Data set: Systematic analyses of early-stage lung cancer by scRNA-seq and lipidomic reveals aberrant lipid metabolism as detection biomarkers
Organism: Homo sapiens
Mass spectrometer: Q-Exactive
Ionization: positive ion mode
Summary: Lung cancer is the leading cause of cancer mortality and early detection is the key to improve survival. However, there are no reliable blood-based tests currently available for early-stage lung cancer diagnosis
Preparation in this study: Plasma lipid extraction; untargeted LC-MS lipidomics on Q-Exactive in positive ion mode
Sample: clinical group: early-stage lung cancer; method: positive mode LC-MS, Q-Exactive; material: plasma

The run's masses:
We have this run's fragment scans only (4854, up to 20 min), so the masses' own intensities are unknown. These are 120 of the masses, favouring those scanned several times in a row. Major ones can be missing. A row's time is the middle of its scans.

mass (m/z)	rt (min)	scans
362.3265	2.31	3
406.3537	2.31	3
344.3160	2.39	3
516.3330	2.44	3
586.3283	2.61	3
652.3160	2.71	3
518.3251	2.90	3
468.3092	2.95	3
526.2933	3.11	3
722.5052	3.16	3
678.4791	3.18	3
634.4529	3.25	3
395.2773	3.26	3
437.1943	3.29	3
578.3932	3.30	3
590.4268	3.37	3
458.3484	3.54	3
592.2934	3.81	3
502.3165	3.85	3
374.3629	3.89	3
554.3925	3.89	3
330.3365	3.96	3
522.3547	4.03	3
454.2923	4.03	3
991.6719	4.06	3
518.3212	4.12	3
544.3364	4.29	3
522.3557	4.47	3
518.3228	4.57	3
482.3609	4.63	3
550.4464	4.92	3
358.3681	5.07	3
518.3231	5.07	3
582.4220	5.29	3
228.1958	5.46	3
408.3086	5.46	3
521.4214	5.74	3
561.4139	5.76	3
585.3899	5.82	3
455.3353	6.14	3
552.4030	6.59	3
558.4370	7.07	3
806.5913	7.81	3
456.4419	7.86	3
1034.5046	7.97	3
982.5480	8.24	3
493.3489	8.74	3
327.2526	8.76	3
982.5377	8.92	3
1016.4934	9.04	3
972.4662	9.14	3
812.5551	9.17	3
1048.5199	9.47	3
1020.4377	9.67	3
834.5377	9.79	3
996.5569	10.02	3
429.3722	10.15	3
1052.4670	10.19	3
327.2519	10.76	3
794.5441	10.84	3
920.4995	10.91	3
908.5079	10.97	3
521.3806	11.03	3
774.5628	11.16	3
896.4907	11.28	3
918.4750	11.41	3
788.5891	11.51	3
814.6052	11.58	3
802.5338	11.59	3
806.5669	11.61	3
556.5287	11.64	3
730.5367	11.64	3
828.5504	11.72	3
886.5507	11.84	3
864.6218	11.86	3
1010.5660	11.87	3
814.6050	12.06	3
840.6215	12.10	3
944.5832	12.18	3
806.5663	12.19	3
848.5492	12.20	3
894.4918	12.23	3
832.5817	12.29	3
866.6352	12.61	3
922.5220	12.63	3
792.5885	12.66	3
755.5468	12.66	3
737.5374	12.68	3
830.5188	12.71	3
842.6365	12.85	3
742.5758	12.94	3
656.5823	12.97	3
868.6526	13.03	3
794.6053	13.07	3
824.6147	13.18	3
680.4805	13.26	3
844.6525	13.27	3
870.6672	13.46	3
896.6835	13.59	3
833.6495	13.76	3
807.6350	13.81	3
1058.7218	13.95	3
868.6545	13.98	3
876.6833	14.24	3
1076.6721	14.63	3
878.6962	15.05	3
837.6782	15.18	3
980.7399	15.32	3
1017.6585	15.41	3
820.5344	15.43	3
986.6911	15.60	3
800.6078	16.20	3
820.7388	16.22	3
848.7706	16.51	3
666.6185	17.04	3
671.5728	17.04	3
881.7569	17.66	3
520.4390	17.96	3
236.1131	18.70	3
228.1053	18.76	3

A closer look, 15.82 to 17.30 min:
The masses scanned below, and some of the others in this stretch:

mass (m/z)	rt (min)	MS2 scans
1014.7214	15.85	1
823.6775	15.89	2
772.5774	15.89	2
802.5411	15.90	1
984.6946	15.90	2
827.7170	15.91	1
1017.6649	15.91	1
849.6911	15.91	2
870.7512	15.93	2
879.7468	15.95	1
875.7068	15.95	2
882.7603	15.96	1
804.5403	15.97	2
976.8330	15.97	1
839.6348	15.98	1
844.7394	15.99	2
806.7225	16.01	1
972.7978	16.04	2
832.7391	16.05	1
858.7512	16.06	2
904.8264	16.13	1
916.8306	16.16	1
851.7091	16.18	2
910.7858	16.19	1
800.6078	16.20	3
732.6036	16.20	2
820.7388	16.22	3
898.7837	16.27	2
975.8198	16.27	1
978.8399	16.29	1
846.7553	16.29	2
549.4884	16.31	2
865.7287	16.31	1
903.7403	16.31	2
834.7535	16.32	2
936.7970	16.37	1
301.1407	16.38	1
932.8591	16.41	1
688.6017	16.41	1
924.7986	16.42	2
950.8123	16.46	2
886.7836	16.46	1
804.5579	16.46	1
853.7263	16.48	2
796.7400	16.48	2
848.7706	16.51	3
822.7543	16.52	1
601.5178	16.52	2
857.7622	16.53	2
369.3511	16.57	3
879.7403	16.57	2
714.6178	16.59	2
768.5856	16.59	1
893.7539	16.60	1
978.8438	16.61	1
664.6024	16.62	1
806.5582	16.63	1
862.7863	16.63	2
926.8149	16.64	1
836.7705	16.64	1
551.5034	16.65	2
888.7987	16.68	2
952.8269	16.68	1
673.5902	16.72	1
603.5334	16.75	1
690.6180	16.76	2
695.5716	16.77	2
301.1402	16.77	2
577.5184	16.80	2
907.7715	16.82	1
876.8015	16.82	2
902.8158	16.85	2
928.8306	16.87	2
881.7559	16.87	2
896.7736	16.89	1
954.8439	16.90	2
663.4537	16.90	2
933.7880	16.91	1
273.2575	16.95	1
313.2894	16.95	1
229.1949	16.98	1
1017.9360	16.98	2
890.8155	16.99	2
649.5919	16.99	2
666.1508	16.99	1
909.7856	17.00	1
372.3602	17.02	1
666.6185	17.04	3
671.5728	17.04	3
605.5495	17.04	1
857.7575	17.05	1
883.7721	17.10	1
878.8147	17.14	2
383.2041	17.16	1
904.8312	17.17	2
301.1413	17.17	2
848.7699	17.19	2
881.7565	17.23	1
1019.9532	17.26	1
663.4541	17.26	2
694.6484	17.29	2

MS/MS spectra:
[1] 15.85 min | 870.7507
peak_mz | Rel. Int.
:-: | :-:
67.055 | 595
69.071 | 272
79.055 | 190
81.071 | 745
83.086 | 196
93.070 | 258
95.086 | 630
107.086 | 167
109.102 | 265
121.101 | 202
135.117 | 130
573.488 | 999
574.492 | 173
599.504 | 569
triacylglycerol; TG 52:5; C55H96O6; [M+NH4]+.
Peak formulas, by exact mass: 67.055 C5H7+ | 69.071 C5H9+ | 79.055 C6H7+ | 81.071 C6H9+ | 83.086 C6H11+ | 93.070 C7H9+ | 95.086 C7H11+ | 107.086 C8H11+ | 109.102 C8H13+ | 121.101 C9H13+ | 135.117 C10H15+ | 573.488 C37H65O4+ | 599.504 C39H67O4+

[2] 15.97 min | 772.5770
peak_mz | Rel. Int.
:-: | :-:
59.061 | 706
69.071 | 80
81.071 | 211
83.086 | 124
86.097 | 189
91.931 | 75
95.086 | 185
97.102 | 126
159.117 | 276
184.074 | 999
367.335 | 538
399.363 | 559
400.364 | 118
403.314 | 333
Low-mass fragments fit 97.102 C7H13+, 95.086 C7H11+, 86.097 C5H12N+, 83.086 C6H11+, 81.071 C6H9+, 69.071 C5H9+, 59.061 C2H7N2+.

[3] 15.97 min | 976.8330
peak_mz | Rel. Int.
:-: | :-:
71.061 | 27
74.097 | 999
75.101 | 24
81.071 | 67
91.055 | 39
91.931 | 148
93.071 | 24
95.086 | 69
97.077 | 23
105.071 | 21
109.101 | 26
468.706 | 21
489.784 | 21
Tentative composition C61H111NNaO6+. Another ion of the same compound would help confirm this.
Peak formulas, by exact mass: 74.097 C4H12N+ | 81.071 C6H9+ | 95.086 C7H11+

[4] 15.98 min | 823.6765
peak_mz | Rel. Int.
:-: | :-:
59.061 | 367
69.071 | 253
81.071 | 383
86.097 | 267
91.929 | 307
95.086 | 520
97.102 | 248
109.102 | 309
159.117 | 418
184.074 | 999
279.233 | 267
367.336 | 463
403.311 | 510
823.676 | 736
Low-mass fragments fit 109.102 C8H13+, 97.102 C7H13+, 95.086 C7H11+, 86.097 C5H12N+, 81.071 C6H9+, 69.071 C5H9+, 59.061 C2H7N2+.

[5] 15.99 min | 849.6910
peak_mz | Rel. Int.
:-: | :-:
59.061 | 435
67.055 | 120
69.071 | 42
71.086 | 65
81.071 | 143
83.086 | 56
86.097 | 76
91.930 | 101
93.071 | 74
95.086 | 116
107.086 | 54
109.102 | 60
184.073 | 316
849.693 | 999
Low-mass fragments fit 109.102 C8H13+, 107.086 C8H11+, 95.086 C7H11+, 93.071 C7H9+, 86.097 C5H12N+, 83.086 C6H11+, 81.071 C6H9+, 71.086 C5H11+, 69.071 C5H9+, 67.055 C5H7+, 59.061 C2H7N2+.

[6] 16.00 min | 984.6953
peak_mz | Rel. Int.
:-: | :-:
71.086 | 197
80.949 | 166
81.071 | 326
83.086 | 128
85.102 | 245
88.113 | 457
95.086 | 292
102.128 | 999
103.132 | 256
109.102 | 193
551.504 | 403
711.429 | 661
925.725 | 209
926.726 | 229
Low-mass fragments fit 109.102 C8H13+, 102.128 C6H16N+, 95.086 C7H11+, 88.113 C5H14N+, 85.102 C6H13+, 83.086 C6H11+, 81.071 C6H9+, 71.086 C5H11+.

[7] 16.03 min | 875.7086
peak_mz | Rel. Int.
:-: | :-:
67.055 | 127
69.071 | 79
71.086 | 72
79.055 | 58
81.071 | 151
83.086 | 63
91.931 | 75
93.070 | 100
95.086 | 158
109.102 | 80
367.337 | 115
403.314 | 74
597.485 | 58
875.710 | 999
Comes out with scan 1, and the two masses fit one molecule, C55H96O6, as [M+NH4]+ there and [M+Na]+ here. So this ion is probably C55H96NaO6+.
Peak formulas, by exact mass: 67.055 C5H7+ | 69.071 C5H9+ | 71.086 C5H11+ | 79.055 C6H7+ | 81.071 C6H9+ | 83.086 C6H11+ | 93.070 C7H9+ | 95.086 C7H11+ | 109.102 C8H13+ | 597.485 C37H66NaO4+ | 875.710 C55H96NaO6+ precursor

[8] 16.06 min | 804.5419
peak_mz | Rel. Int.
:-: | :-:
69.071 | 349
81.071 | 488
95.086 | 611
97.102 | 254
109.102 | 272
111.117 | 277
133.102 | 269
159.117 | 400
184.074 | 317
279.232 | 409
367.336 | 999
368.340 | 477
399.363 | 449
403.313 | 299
Low-mass fragments fit 133.102 C10H13+, 111.117 C8H15+, 109.102 C8H13+, 97.102 C7H13+, 95.086 C7H11+, 81.071 C6H9+, 69.071 C5H9+.

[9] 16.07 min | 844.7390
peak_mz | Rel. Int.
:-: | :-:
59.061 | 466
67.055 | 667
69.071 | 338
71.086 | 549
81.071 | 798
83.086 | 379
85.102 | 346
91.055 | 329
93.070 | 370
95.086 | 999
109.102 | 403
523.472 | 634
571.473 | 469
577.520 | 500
[M+NH4]+ of TG 50:4, C53H94O6 (rule-based lipid annotation).
Peak formulas, by exact mass: 67.055 C5H7+ | 69.071 C5H9+ | 71.086 C5H11+ | 81.071 C6H9+ | 83.086 C6H11+ | 85.102 C6H13+ | 91.055 C7H7+ | 93.070 C7H9+ | 95.086 C7H11+ | 109.102 C8H13+ | 523.472 C33H63O4+ | 571.473 C37H63O4+ | 577.520 C37H69O4+

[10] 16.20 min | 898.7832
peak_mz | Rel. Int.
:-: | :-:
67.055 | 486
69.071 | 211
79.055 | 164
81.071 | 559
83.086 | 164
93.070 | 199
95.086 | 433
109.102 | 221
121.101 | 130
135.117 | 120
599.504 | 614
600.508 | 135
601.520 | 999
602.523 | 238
Lipid: TG 54:5 (C57H100O6, [M+NH4]+).
Peak formulas, by exact mass: 67.055 C5H7+ | 69.071 C5H9+ | 79.055 C6H7+ | 81.071 C6H9+ | 83.086 C6H11+ | 93.070 C7H9+ | 95.086 C7H11+ | 109.102 C8H13+ | 121.101 C9H13+ | 135.117 C10H15+ | 599.504 C39H67O4+ | 601.520 C39H69O4+

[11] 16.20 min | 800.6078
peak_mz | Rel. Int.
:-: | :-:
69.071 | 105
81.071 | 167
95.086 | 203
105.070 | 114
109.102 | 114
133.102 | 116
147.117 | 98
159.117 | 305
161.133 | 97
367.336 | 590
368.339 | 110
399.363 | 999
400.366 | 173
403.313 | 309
Low-mass fragments fit 133.102 C10H13+, 109.102 C8H13+, 105.070 C8H9+, 95.086 C7H11+, 81.071 C6H9+, 69.071 C5H9+.

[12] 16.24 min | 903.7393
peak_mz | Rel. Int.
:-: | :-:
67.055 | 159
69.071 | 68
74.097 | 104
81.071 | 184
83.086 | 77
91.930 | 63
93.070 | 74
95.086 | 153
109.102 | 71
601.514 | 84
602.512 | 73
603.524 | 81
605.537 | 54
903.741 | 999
Appears at about the same time as scan 10, and the two masses fit one molecule, C57H100O6, as [M+NH4]+ there and [M+Na]+ here. The ion is then C57H100NaO6+.
Peak formulas, by exact mass: 67.055 C5H7+ | 69.071 C5H9+ | 81.071 C6H9+ | 83.086 C6H11+ | 93.070 C7H9+ | 95.086 C7H11+ | 109.102 C8H13+ | 605.537 C42H69O2+ | 903.741 C57H100NaO6+ precursor

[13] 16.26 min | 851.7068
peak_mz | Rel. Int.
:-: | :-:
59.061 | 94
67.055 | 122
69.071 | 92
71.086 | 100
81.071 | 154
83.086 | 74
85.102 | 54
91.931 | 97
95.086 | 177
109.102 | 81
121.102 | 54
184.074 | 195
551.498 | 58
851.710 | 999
Low-mass fragments fit 121.102 C9H13+, 109.102 C8H13+, 95.086 C7H11+, 85.102 C6H13+, 83.086 C6H11+, 81.071 C6H9+, 71.086 C5H11+, 69.071 C5H9+, 67.055 C5H7+, 59.061 C2H7N2+.

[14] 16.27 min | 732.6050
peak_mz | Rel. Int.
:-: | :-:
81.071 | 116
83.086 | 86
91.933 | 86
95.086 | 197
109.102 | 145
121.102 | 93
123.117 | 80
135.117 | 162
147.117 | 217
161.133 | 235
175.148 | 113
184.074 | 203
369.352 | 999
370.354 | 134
Low-mass fragments fit 123.117 C9H15+, 121.102 C9H13+, 109.102 C8H13+, 95.086 C7H11+, 83.086 C6H11+, 81.071 C6H9+.

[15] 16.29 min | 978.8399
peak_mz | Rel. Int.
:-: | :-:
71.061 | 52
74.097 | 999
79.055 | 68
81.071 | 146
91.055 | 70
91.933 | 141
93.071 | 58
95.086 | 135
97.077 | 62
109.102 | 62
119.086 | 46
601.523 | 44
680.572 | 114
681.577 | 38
Low-mass fragments fit 109.102 C8H13+, 97.077 C5H9N2+, 95.086 C7H11+, 93.071 C7H9+, 91.055 C7H7+, 81.071 C6H9+, 79.055 C6H7+, 74.097 C4H12N+, 71.061 C3H7N2+.

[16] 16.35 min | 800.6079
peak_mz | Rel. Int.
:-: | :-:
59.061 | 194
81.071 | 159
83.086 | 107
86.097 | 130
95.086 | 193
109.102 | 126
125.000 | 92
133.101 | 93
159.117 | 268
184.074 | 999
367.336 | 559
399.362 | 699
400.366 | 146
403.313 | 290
Low-mass fragments fit 133.101 C10H13+, 109.102 C8H13+, 95.086 C7H11+, 86.097 C5H12N+, 83.086 C6H11+, 81.071 C6H9+, 59.061 C2H7N2+.

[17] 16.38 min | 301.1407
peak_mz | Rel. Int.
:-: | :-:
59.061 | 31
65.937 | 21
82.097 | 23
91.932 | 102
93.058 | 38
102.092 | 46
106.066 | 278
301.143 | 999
Low-mass fragments fit 106.066 C7H8N+, 59.061 C2H7N2+.

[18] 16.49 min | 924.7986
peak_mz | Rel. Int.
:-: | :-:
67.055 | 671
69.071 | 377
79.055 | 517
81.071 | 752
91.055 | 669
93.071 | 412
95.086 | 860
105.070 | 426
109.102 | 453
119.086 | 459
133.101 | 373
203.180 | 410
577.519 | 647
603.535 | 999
[M+NH4]+ of TG 56:6, C59H102O6 (rule-based lipid annotation).
Peak formulas, by exact mass: 67.055 C5H7+ | 69.071 C5H9+ | 79.055 C6H7+ | 81.071 C6H9+ | 91.055 C7H7+ | 93.071 C7H9+ | 95.086 C7H11+ | 105.070 C8H9+ | 109.102 C8H13+ | 119.086 C9H11+ | 133.101 C10H13+ | 203.180 C15H23+ | 577.519 C37H69O4+ | 603.535 C39H71O4+

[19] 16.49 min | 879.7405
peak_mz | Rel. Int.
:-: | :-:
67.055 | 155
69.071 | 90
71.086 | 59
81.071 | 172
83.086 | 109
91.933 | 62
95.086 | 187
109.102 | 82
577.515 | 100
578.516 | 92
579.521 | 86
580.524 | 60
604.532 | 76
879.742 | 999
Ion C55H100NaO6+, likely [M+Na]+ of C55H100O6; structure open. Class: Glycerolipids.
Peak formulas, by exact mass: 67.055 C5H7+ | 69.071 C5H9+ | 71.086 C5H11+ | 81.071 C6H9+ | 83.086 C6H11+ | 95.086 C7H11+ | 109.102 C8H13+ | 579.521 C40H67O2+ | 879.742 C55H100NaO6+ precursor

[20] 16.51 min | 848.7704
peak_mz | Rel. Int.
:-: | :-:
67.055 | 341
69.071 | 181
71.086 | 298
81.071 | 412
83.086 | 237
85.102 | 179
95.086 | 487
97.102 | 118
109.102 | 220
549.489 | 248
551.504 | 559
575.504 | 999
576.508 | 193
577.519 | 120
triacylglycerol; TG 50:2; C53H98O6; [M+NH4]+.
Peak formulas, by exact mass: 67.055 C5H7+ | 69.071 C5H9+ | 71.086 C5H11+ | 81.071 C6H9+ | 83.086 C6H11+ | 85.102 C6H13+ | 95.086 C7H11+ | 97.102 C7H13+ | 109.102 C8H13+ | 549.489 C35H65O4+ | 551.504 C35H67O4+ | 575.504 C37H67O4+ | 577.519 C37H69O4+

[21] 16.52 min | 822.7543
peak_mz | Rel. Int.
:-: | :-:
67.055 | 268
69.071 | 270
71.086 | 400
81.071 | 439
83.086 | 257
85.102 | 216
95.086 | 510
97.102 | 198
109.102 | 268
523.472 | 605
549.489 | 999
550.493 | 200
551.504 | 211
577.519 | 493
[M+NH4]+ of TG 48:1, C51H96O6 (rule-based lipid annotation).
Peak formulas, by exact mass: 67.055 C5H7+ | 69.071 C5H9+ | 71.086 C5H11+ | 81.071 C6H9+ | 83.086 C6H11+ | 85.102 C6H13+ | 95.086 C7H11+ | 97.102 C7H13+ | 109.102 C8H13+ | 523.472 C33H63O4+ | 549.489 C35H65O4+ | 551.504 C35H67O4+ | 577.519 C37H69O4+

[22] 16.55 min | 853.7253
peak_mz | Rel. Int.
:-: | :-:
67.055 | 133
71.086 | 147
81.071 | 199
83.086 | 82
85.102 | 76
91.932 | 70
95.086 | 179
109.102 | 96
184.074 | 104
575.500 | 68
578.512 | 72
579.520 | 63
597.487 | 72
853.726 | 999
Comes out with scan 20, and together they fit one molecule, C53H98O6, as [M+NH4]+ there and [M+Na]+ here. Going by this scan only: Low-mass fragments fit 109.102 C8H13+, 95.086 C7H11+, 85.102 C6H13+, 83.086 C6H11+, 81.071 C6H9+, 71.086 C5H11+, 67.055 C5H7+.

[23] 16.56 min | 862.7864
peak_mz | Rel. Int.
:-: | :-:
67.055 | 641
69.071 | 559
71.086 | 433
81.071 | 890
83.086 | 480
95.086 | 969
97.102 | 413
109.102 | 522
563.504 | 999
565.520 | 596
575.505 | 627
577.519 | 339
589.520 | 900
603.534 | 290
triacylglycerol; TG 51:2; C54H100O6; [M+NH4]+.
Peak formulas, by exact mass: 67.055 C5H7+ | 69.071 C5H9+ | 71.086 C5H11+ | 81.071 C6H9+ | 83.086 C6H11+ | 95.086 C7H11+ | 97.102 C7H13+ | 109.102 C8H13+ | 563.504 C36H67O4+ | 565.520 C36H69O4+ | 575.505 C37H67O4+ | 577.519 C37H69O4+ | 589.520 C38H69O4+ | 603.534 C39H71O4+

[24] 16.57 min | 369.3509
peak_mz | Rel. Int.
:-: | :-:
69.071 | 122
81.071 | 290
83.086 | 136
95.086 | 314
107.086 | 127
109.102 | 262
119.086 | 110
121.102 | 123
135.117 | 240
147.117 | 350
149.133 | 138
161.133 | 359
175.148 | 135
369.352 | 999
Ion formula C27H45+; adduct and structure open. May be an in-source fragment.
Peak formulas, by exact mass: 69.071 C5H9+ | 81.071 C6H9+ | 83.086 C6H11+ | 95.086 C7H11+ | 107.086 C8H11+ | 109.102 C8H13+ | 119.086 C9H11+ | 121.102 C9H13+ | 135.117 C10H15+ | 147.117 C11H15+ | 149.133 C11H17+ | 161.133 C12H17+ | 175.148 C13H19+ | 369.352 C27H45+ precursor

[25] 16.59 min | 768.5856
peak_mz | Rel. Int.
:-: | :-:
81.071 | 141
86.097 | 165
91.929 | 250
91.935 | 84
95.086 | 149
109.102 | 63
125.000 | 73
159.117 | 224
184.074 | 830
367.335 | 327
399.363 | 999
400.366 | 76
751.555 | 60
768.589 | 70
Lipid: PC O-36:4 (C44H82NO7P, [M+H]+).
Peak formulas, by exact mass: 81.071 C6H9+ | 86.097 C5H12N+ | 95.086 C7H11+ | 109.102 C8H13+ | 125.000 C2H6O4P+ | 159.117 C12H15+ | 184.074 C5H15NO4P+ | 367.335 C27H43+ | 399.363 C28H47O+ | 768.589 C44H83NO7P+ precursor

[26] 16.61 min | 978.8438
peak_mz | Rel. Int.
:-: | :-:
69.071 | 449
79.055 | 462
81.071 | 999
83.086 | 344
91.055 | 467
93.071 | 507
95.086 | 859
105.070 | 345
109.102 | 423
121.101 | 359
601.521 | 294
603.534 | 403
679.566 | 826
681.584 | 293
Level 3: TG 60:7 | C63H108O6 | [M+NH4]+.
Peak formulas, by exact mass: 69.071 C5H9+ | 79.055 C6H7+ | 81.071 C6H9+ | 83.086 C6H11+ | 91.055 C7H7+ | 93.071 C7H9+ | 95.086 C7H11+ | 105.070 C8H9+ | 109.102 C8H13+ | 121.101 C9H13+ | 601.521 C39H69O4+ | 603.534 C39H71O4+ | 679.566 C45H75O4+ | 681.584 C45H77O4+

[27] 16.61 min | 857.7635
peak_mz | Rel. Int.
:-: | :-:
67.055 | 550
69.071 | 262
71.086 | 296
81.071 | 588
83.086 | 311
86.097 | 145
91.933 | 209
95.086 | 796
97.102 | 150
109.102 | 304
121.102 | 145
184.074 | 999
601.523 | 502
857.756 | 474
Appears at about the same time as scan 19, and together they fit one molecule, C55H100O6, as [M+Na]+ there and [M+H]+ here. From this scan alone: Low-mass fragments fit 121.102 C9H13+, 109.102 C8H13+, 97.102 C7H13+, 95.086 C7H11+, 86.097 C5H12N+, 83.086 C6H11+, 81.071 C6H9+, 71.086 C5H11+, 69.071 C5H9+, 67.055 C5H7+.

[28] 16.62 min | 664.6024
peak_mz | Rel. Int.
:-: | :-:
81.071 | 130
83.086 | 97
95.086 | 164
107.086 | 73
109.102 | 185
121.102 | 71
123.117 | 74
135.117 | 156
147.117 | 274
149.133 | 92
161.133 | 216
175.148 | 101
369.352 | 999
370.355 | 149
Level 3: CE 18:3 | C45H74O2 | [M+NH4]+.
Peak formulas, by exact mass: 81.071 C6H9+ | 83.086 C6H11+ | 95.086 C7H11+ | 107.086 C8H11+ | 109.102 C8H13+ | 121.102 C9H13+ | 123.117 C9H15+ | 135.117 C10H15+ | 147.117 C11H15+ | 149.133 C11H17+ | 161.133 C12H17+ | 175.148 C13H19+ | 369.352 C27H45+

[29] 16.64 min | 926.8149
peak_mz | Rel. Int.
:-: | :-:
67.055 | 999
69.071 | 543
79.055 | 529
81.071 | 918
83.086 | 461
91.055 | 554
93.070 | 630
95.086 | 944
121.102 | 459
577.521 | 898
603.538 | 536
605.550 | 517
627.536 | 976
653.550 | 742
Ion formula C59H108NO6+; adduct and structure open. Class: Glycerolipids.
Peak formulas, by exact mass: 67.055 C5H7+ | 69.071 C5H9+ | 79.055 C6H7+ | 81.071 C6H9+ | 83.086 C6H11+ | 91.055 C7H7+ | 93.070 C7H9+ | 95.086 C7H11+ | 121.102 C9H13+ | 577.521 C37H69O4+ | 603.538 C39H71O4+ | 605.550 C39H73O4+ | 627.536 C41H71O4+ | 653.550 C43H73O4+

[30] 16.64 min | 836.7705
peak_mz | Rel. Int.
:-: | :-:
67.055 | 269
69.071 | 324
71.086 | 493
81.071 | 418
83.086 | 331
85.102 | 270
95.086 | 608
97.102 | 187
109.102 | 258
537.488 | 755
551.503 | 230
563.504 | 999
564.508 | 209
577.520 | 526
triacylglycerol; TG 49:1; C52H98O6; [M+NH4]+.
Peak formulas, by exact mass: 67.055 C5H7+ | 69.071 C5H9+ | 71.086 C5H11+ | 81.071 C6H9+ | 83.086 C6H11+ | 85.102 C6H13+ | 95.086 C7H11+ | 97.102 C7H13+ | 109.102 C8H13+ | 537.488 C34H65O4+ | 551.503 C35H67O4+ | 563.504 C36H67O4+ | 577.520 C37H69O4+

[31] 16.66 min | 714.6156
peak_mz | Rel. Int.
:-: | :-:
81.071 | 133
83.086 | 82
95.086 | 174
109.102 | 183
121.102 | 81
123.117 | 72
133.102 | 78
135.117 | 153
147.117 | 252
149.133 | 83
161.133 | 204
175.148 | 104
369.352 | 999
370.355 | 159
cholesteryl ester; CE 22:6; C49H76O2; [M+NH4]+.
Peak formulas, by exact mass: 81.071 C6H9+ | 83.086 C6H11+ | 95.086 C7H11+ | 109.102 C8H13+ | 121.102 C9H13+ | 123.117 C9H15+ | 133.102 C10H13+ | 135.117 C10H15+ | 147.117 C11H15+ | 149.133 C11H17+ | 161.133 C12H17+ | 175.148 C13H19+ | 369.352 C27H45+

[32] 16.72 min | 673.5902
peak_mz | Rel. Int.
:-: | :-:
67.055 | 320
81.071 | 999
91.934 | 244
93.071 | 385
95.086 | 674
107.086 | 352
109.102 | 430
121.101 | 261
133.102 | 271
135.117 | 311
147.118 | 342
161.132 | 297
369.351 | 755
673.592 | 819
Probably CE 20:4, C47H76O2, as [M+H]+.
Peak formulas, by exact mass: 67.055 C5H7+ | 81.071 C6H9+ | 93.071 C7H9+ | 95.086 C7H11+ | 107.086 C8H11+ | 109.102 C8H13+ | 121.101 C9H13+ | 133.102 C10H13+ | 135.117 C10H15+ | 147.118 C11H15+ | 161.132 C12H17+ | 369.351 C27H45+ | 673.592 C47H77O2+ precursor

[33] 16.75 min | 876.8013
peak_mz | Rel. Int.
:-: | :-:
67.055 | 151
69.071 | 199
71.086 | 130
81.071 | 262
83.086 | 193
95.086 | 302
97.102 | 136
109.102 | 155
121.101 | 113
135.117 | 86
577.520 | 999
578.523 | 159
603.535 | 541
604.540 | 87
[M+NH4]+ of TG 52:2, C55H102O6 (rule-based lipid annotation).
Peak formulas, by exact mass: 67.055 C5H7+ | 69.071 C5H9+ | 71.086 C5H11+ | 81.071 C6H9+ | 83.086 C6H11+ | 95.086 C7H11+ | 97.102 C7H13+ | 109.102 C8H13+ | 121.101 C9H13+ | 135.117 C10H15+ | 577.520 C37H69O4+ | 603.535 C39H71O4+

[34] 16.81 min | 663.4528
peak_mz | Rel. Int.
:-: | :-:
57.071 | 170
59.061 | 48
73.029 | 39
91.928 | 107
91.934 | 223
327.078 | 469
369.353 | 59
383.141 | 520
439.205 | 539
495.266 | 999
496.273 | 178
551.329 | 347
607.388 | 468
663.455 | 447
[M+H]+ of C42H63O4P; probably Tris(2,4-di-tert-butylphenyl)phosphate, CC(C)(C)c1ccc(OP(=O)(Oc2ccc(C(C)(C)C)cc2C(C)(C)C)Oc2ccc(C(C)(C)C)cc2C(C)(C)C)c(C(C)(C)C)c1 or a near isomer. Class: Organic phosphoric acids and derivatives.
Peak formulas, by exact mass: 57.071 C4H9+ | 327.078 C18H16O4P+ | 369.353 C27H45+ | 383.141 C22H24O4P+ | 439.205 C26H32O4P+ | 495.266 C30H40O4P+ | 551.329 C34H48O4P+ | 663.455 C42H64O4P+ precursor
Candidates for C42H63O4P [M+H]+, with the chance of each: Tris(2,4-di-tert-butylphenyl)phosphate, CC(C)(C)c1ccc(OP(=O)(Oc2ccc(C(C)(C)C)cc2C(C)(C)C)Oc2ccc(C(C)(C)C)cc2C(C)(C)C)c(C(C)(C)C)c1 (0.30) | tris(3,5-ditert-butylphenyl) phosphate, CC(C)(C)c1cc(OP(=O)(Oc2cc(C(C)(C)C)cc(C(C)(C)C)c2)Oc2cc(C(C)(C)C)cc(C(C)(C)C)c2)cc(C(C)(C)C)c1 (0.05) | tris[2-(2,4,4-trimethylpentan-2-yl)phenyl] phosphate, CC(C)(C)CC(C)(C)c1ccccc1OP(=O)(Oc1ccccc1C(C)(C)CC(C)(C)C)Oc1ccccc1C(C)(C)CC(C)(C)C (0.05) | not listed (0.60)

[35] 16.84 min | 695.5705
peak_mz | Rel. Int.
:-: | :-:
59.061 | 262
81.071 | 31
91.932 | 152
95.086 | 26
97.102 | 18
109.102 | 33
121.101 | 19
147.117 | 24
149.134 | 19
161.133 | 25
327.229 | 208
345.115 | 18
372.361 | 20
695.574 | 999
Appears at about the same time as scan 32, and together they fit one molecule, C47H76O2, as [M+H]+ there and [M+Na]+ here. So this ion is probably C47H76NaO2+.

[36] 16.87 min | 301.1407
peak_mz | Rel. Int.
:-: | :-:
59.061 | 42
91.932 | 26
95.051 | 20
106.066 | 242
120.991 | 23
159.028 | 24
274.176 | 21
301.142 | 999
Tentative composition C16H22NaO4+. This scan alone may not settle the call.

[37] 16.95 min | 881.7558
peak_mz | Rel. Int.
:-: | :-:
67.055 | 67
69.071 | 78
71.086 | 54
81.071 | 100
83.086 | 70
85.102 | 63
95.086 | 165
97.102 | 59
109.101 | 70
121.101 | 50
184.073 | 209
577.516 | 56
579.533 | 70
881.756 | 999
Comes out with scan 33, and together they fit one molecule, C55H102O6, as [M+NH4]+ there and [M+Na]+ here. Without that clue: Low-mass fragments fit 109.101 C8H13+, 97.102 C7H13+, 95.086 C7H11+, 85.102 C6H13+, 83.086 C6H11+, 81.071 C6H9+, 71.086 C5H11+, 69.071 C5H9+, 67.055 C5H7+.

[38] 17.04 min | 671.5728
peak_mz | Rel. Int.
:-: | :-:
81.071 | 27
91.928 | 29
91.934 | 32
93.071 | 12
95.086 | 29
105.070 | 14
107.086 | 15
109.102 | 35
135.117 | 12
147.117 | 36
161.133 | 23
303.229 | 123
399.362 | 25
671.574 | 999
Probably CE 18:2, C45H76O2, as [M+Na]+.
Peak formulas, by exact mass: 81.071 C6H9+ | 93.071 C7H9+ | 95.086 C7H11+ | 105.070 C8H9+ | 107.086 C8H11+ | 109.102 C8H13+ | 135.117 C10H15+ | 147.117 C11H15+ | 161.133 C12H17+ | 303.229 C18H32NaO2+ | 671.574 C45H76NaO2+ precursor

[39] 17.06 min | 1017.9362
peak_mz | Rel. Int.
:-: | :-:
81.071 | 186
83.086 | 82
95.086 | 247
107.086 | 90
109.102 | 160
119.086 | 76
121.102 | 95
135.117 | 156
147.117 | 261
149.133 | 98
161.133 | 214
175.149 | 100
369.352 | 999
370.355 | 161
Low-mass fragments fit 135.117 C10H15+, 121.102 C9H13+, 119.086 C9H11+, 109.102 C8H13+, 107.086 C8H11+, 95.086 C7H11+, 83.086 C6H11+, 81.071 C6H9+.

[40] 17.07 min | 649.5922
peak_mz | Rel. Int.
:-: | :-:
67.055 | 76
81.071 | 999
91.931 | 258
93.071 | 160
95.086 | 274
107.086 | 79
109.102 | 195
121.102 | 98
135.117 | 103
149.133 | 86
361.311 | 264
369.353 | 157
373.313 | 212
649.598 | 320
Elutes with scan 38, and together they fit one molecule, C45H76O2, as [M+Na]+ there and [M+H]+ here. Probably CE 18:2, C45H76O2, as [M+H]+.
Peak formulas, by exact mass: 67.055 C5H7+ | 81.071 C6H9+ | 93.071 C7H9+ | 95.086 C7H11+ | 107.086 C8H11+ | 109.102 C8H13+ | 121.102 C9H13+ | 135.117 C10H15+ | 149.133 C11H17+ | 361.311 C24H41O2+ | 369.353 C27H45+ | 373.313 C25H41O2+ | 649.598 C45H77O2+ precursor

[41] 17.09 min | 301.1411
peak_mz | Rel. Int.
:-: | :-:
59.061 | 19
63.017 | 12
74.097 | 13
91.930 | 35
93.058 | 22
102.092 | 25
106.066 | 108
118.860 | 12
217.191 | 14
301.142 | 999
Tentative composition C16H22NaO4+. This scan alone may not settle the call.

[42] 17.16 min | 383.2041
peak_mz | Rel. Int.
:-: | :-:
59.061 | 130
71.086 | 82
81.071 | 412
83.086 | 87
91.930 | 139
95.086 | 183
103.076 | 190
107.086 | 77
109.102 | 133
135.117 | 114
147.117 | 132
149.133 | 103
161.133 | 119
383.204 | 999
Likely Tributyl citrate, CCCCOC(=O)CC(O)(CC(=O)OCCCC)C(=O)OCCCC (C18H32O7, [M+Na]+).
Peak formulas, by exact mass: 71.086 C5H11+ | 81.071 C6H9+ | 83.086 C6H11+ | 95.086 C7H11+ | 103.076 C5H11O2+ (piece *C(=O)OCCCC) | 107.086 C8H11+ | 109.102 C8H13+ | 135.117 C10H15+ | 147.117 C11H15+ | 149.133 C11H17+ | 161.133 C12H17+ | 383.204 C18H32NaO7+ precursor
Candidates for C18H32O7 [M+Na]+, with the chance of each: Tributyl citrate, CCCCOC(=O)CC(O)(CC(=O)OCCCC)C(=O)OCCCC (0.75) | not listed (0.25)

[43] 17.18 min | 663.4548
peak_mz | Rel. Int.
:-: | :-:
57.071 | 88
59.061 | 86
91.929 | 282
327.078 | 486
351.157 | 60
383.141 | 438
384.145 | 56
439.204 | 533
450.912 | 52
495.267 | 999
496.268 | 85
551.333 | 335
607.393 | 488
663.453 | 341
[M+H]+ of C42H63O4P; probably Tris(2,4-di-tert-butylphenyl)phosphate, CC(C)(C)c1ccc(OP(=O)(Oc2ccc(C(C)(C)C)cc2C(C)(C)C)Oc2ccc(C(C)(C)C)cc2C(C)(C)C)c(C(C)(C)C)c1 or a near isomer. Class: Organic phosphoric acids and derivatives.
Peak formulas, by exact mass: 57.071 C4H9+ | 327.078 C18H16O4P+ | 383.141 C22H24O4P+ | 439.204 C26H32O4P+ | 495.267 C30H40O4P+ | 551.333 C34H48O4P+ | 607.393 C38H56O4P+ loss of C4H8 | 663.453 C42H64O4P+ precursor
Candidates for C42H63O4P [M+H]+, with the chance of each: Tris(2,4-di-tert-butylphenyl)phosphate, CC(C)(C)c1ccc(OP(=O)(Oc2ccc(C(C)(C)C)cc2C(C)(C)C)Oc2ccc(C(C)(C)C)cc2C(C)(C)C)c(C(C)(C)C)c1 (0.44) | not listed (0.56)

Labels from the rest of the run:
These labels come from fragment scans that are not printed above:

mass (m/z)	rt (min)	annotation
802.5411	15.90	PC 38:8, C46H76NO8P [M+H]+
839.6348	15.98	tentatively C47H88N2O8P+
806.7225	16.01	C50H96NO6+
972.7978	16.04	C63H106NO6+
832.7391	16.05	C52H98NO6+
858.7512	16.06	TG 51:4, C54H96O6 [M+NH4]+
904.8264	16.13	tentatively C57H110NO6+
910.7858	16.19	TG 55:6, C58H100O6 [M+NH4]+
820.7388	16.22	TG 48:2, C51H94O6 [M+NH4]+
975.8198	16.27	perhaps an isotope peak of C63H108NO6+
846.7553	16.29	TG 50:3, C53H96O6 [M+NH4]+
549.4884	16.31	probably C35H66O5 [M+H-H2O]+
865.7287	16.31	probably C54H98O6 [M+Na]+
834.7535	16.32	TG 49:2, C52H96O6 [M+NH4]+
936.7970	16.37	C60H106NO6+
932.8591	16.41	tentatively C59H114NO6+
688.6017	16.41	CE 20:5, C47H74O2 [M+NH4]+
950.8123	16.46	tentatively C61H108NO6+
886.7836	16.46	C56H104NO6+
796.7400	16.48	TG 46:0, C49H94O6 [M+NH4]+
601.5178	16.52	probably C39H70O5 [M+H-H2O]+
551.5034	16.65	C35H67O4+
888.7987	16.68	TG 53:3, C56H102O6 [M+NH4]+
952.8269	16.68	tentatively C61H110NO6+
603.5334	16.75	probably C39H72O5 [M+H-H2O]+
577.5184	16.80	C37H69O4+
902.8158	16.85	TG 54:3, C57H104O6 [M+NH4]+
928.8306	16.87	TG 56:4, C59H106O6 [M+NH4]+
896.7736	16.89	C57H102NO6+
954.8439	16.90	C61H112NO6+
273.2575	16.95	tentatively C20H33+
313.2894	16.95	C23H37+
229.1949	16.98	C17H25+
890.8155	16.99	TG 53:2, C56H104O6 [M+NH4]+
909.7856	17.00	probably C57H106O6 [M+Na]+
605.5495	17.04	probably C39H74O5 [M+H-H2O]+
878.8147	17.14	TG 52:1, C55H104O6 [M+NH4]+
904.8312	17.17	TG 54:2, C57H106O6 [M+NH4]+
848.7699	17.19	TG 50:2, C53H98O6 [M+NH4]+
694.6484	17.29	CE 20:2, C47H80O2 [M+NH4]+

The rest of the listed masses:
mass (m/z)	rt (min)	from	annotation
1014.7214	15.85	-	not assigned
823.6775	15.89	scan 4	not assigned
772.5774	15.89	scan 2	not assigned
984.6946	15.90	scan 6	not assigned
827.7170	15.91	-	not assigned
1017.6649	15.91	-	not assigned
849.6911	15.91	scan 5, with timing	probably [M+Na]+ of the molecule that gives 844.7394 (TG 50:4)
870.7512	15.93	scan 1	TG 52:5, C55H96O6 [M+NH4]+
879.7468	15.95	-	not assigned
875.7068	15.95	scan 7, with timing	probably [M+Na]+ of the molecule that gives 870.7512 (TG 52:5)
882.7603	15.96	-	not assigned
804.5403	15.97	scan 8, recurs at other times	not assigned (perhaps background, or a peak's tail)
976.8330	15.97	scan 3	tentatively C61H111NNaO6+
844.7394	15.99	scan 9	TG 50:4, C53H94O6 [M+NH4]+
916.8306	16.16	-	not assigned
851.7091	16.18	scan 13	not assigned
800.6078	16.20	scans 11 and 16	not assigned
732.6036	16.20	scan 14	not assigned
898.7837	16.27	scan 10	TG 54:5, C57H100O6 [M+NH4]+
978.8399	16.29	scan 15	not assigned
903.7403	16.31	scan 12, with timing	probably [M+Na]+ of the molecule that gives 898.7837 (TG 54:5)
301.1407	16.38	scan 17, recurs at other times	not assigned (perhaps background, or a peak's tail)
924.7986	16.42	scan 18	TG 56:6, C59H102O6 [M+NH4]+
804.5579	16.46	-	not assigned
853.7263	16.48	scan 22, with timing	probably [M+Na]+ of the molecule that gives 848.7706 (TG 50:2)
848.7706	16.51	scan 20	TG 50:2, C53H98O6 [M+NH4]+
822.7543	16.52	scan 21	TG 48:1, C51H96O6 [M+NH4]+
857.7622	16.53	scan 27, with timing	probably [M+H]+ of the molecule that gives 879.7403 (C55H100O6)
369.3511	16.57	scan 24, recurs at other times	C27H45+ (perhaps background, or a peak's tail)
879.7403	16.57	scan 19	probably C55H100O6 [M+Na]+
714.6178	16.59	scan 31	CE 22:6, C49H76O2 [M+NH4]+
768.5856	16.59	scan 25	PC O-36:4, C44H82NO7P [M+H]+
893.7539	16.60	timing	probably [M+Na]+ of the molecule that gives 888.7987 (TG 53:3)
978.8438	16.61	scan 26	TG 60:7, C63H108O6 [M+NH4]+
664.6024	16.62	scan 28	CE 18:3, C45H74O2 [M+NH4]+
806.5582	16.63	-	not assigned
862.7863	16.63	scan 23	TG 51:2, C54H100O6 [M+NH4]+
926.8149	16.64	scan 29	C59H108NO6+
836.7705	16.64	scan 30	TG 49:1, C52H98O6 [M+NH4]+
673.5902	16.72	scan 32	likely CE 20:4, C47H76O2 [M+H]+
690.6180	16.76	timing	probably [M+NH4]+ of the molecule that gives 673.5902 (likely CE 20:4)
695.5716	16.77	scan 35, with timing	probably [M+Na]+ of the molecule that gives 673.5902 (likely CE 20:4)
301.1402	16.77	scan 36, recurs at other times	tentatively C16H22NaO4+ (perhaps background, or a peak's tail)
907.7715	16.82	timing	probably [M+Na]+ of the molecule that gives 902.8158 (TG 54:3)
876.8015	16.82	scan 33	TG 52:2, C55H102O6 [M+NH4]+
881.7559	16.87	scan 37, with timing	probably [M+Na]+ of the molecule that gives 876.8015 (TG 52:2)
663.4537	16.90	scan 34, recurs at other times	likely Tris(2,4-di-tert-butylphenyl)phosphate or an isomer, C42H63O4P [M+H]+, usually a lab contaminant (perhaps background, or a peak's tail)
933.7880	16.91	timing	probably [M+Na]+ of the molecule that gives 928.8306 (TG 56:4)
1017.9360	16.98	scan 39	not assigned
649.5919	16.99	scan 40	likely CE 18:2, C45H76O2 [M+H]+
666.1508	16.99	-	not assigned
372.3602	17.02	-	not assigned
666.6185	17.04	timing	probably [M+NH4]+ of the molecule that gives 649.5919 (likely CE 18:2)
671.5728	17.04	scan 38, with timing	probably [M+Na]+ of the molecule that gives 649.5919 (likely CE 18:2)
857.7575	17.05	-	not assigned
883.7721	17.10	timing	probably [M+Na]+ of the molecule that gives 878.8147 (TG 52:1)
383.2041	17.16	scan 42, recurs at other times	likely Tributyl citrate, C18H32O7 [M+Na]+, usually a lab contaminant (perhaps background, or a peak's tail)
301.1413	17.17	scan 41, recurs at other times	tentatively C16H22NaO4+ (perhaps background, or a peak's tail)
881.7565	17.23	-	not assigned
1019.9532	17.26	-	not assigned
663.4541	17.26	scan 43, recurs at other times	likely Tris(2,4-di-tert-butylphenyl)phosphate or an isomer, C42H63O4P [M+H]+, usually a lab contaminant (perhaps background, or a peak's tail)

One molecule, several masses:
- At 15.93 min, 2 masses probably come from one molecule, TG 52:5 (C55H96O6): 870.7512 [M+NH4]+ and 875.7068 [M+Na]+.
- At 15.99 min, 2 masses probably come from one molecule, TG 50:4 (C53H94O6): 844.7394 [M+NH4]+ and 849.6911 [M+Na]+.
- At 16.27 min, 2 masses probably come from one molecule, TG 54:5 (C57H100O6): 898.7837 [M+NH4]+ and 903.7403 [M+Na]+.
- At 16.51 min, 2 masses probably come from one molecule, TG 50:2 (C53H98O6): 848.7706 [M+NH4]+ and 853.7263 [M+Na]+.
- At 16.57 min, 2 masses probably come from one molecule, C55H100O6: 879.7403 [M+Na]+ and 857.7622 [M+H]+.
- At 16.68 min, 2 masses probably come from one molecule, TG 53:3 (C56H102O6): 888.7987 [M+NH4]+ and 893.7539 [M+Na]+.
- At 16.72 min, 3 masses probably come from one molecule, likely CE 20:4 (C47H76O2): 673.5902 [M+H]+, 695.5716 [M+Na]+ and 690.6180 [M+NH4]+.
- At 16.82 min, 2 masses probably come from one molecule, TG 52:2 (C55H102O6): 876.8015 [M+NH4]+ and 881.7559 [M+Na]+.
- At 16.85 min, 2 masses probably come from one molecule, TG 54:3 (C57H104O6): 902.8158 [M+NH4]+ and 907.7715 [M+Na]+.
- At 16.87 min, 2 masses probably come from one molecule, TG 56:4 (C59H106O6): 928.8306 [M+NH4]+ and 933.7880 [M+Na]+.
- At 16.99 min, 3 masses probably come from one molecule, likely CE 18:2 (C45H76O2): 649.5919 [M+H]+, 671.5728 [M+Na]+ and 666.6185 [M+NH4]+.
- At 17.14 min, 2 masses probably come from one molecule, TG 52:1 (C55H104O6): 878.8147 [M+NH4]+ and 883.7721 [M+Na]+.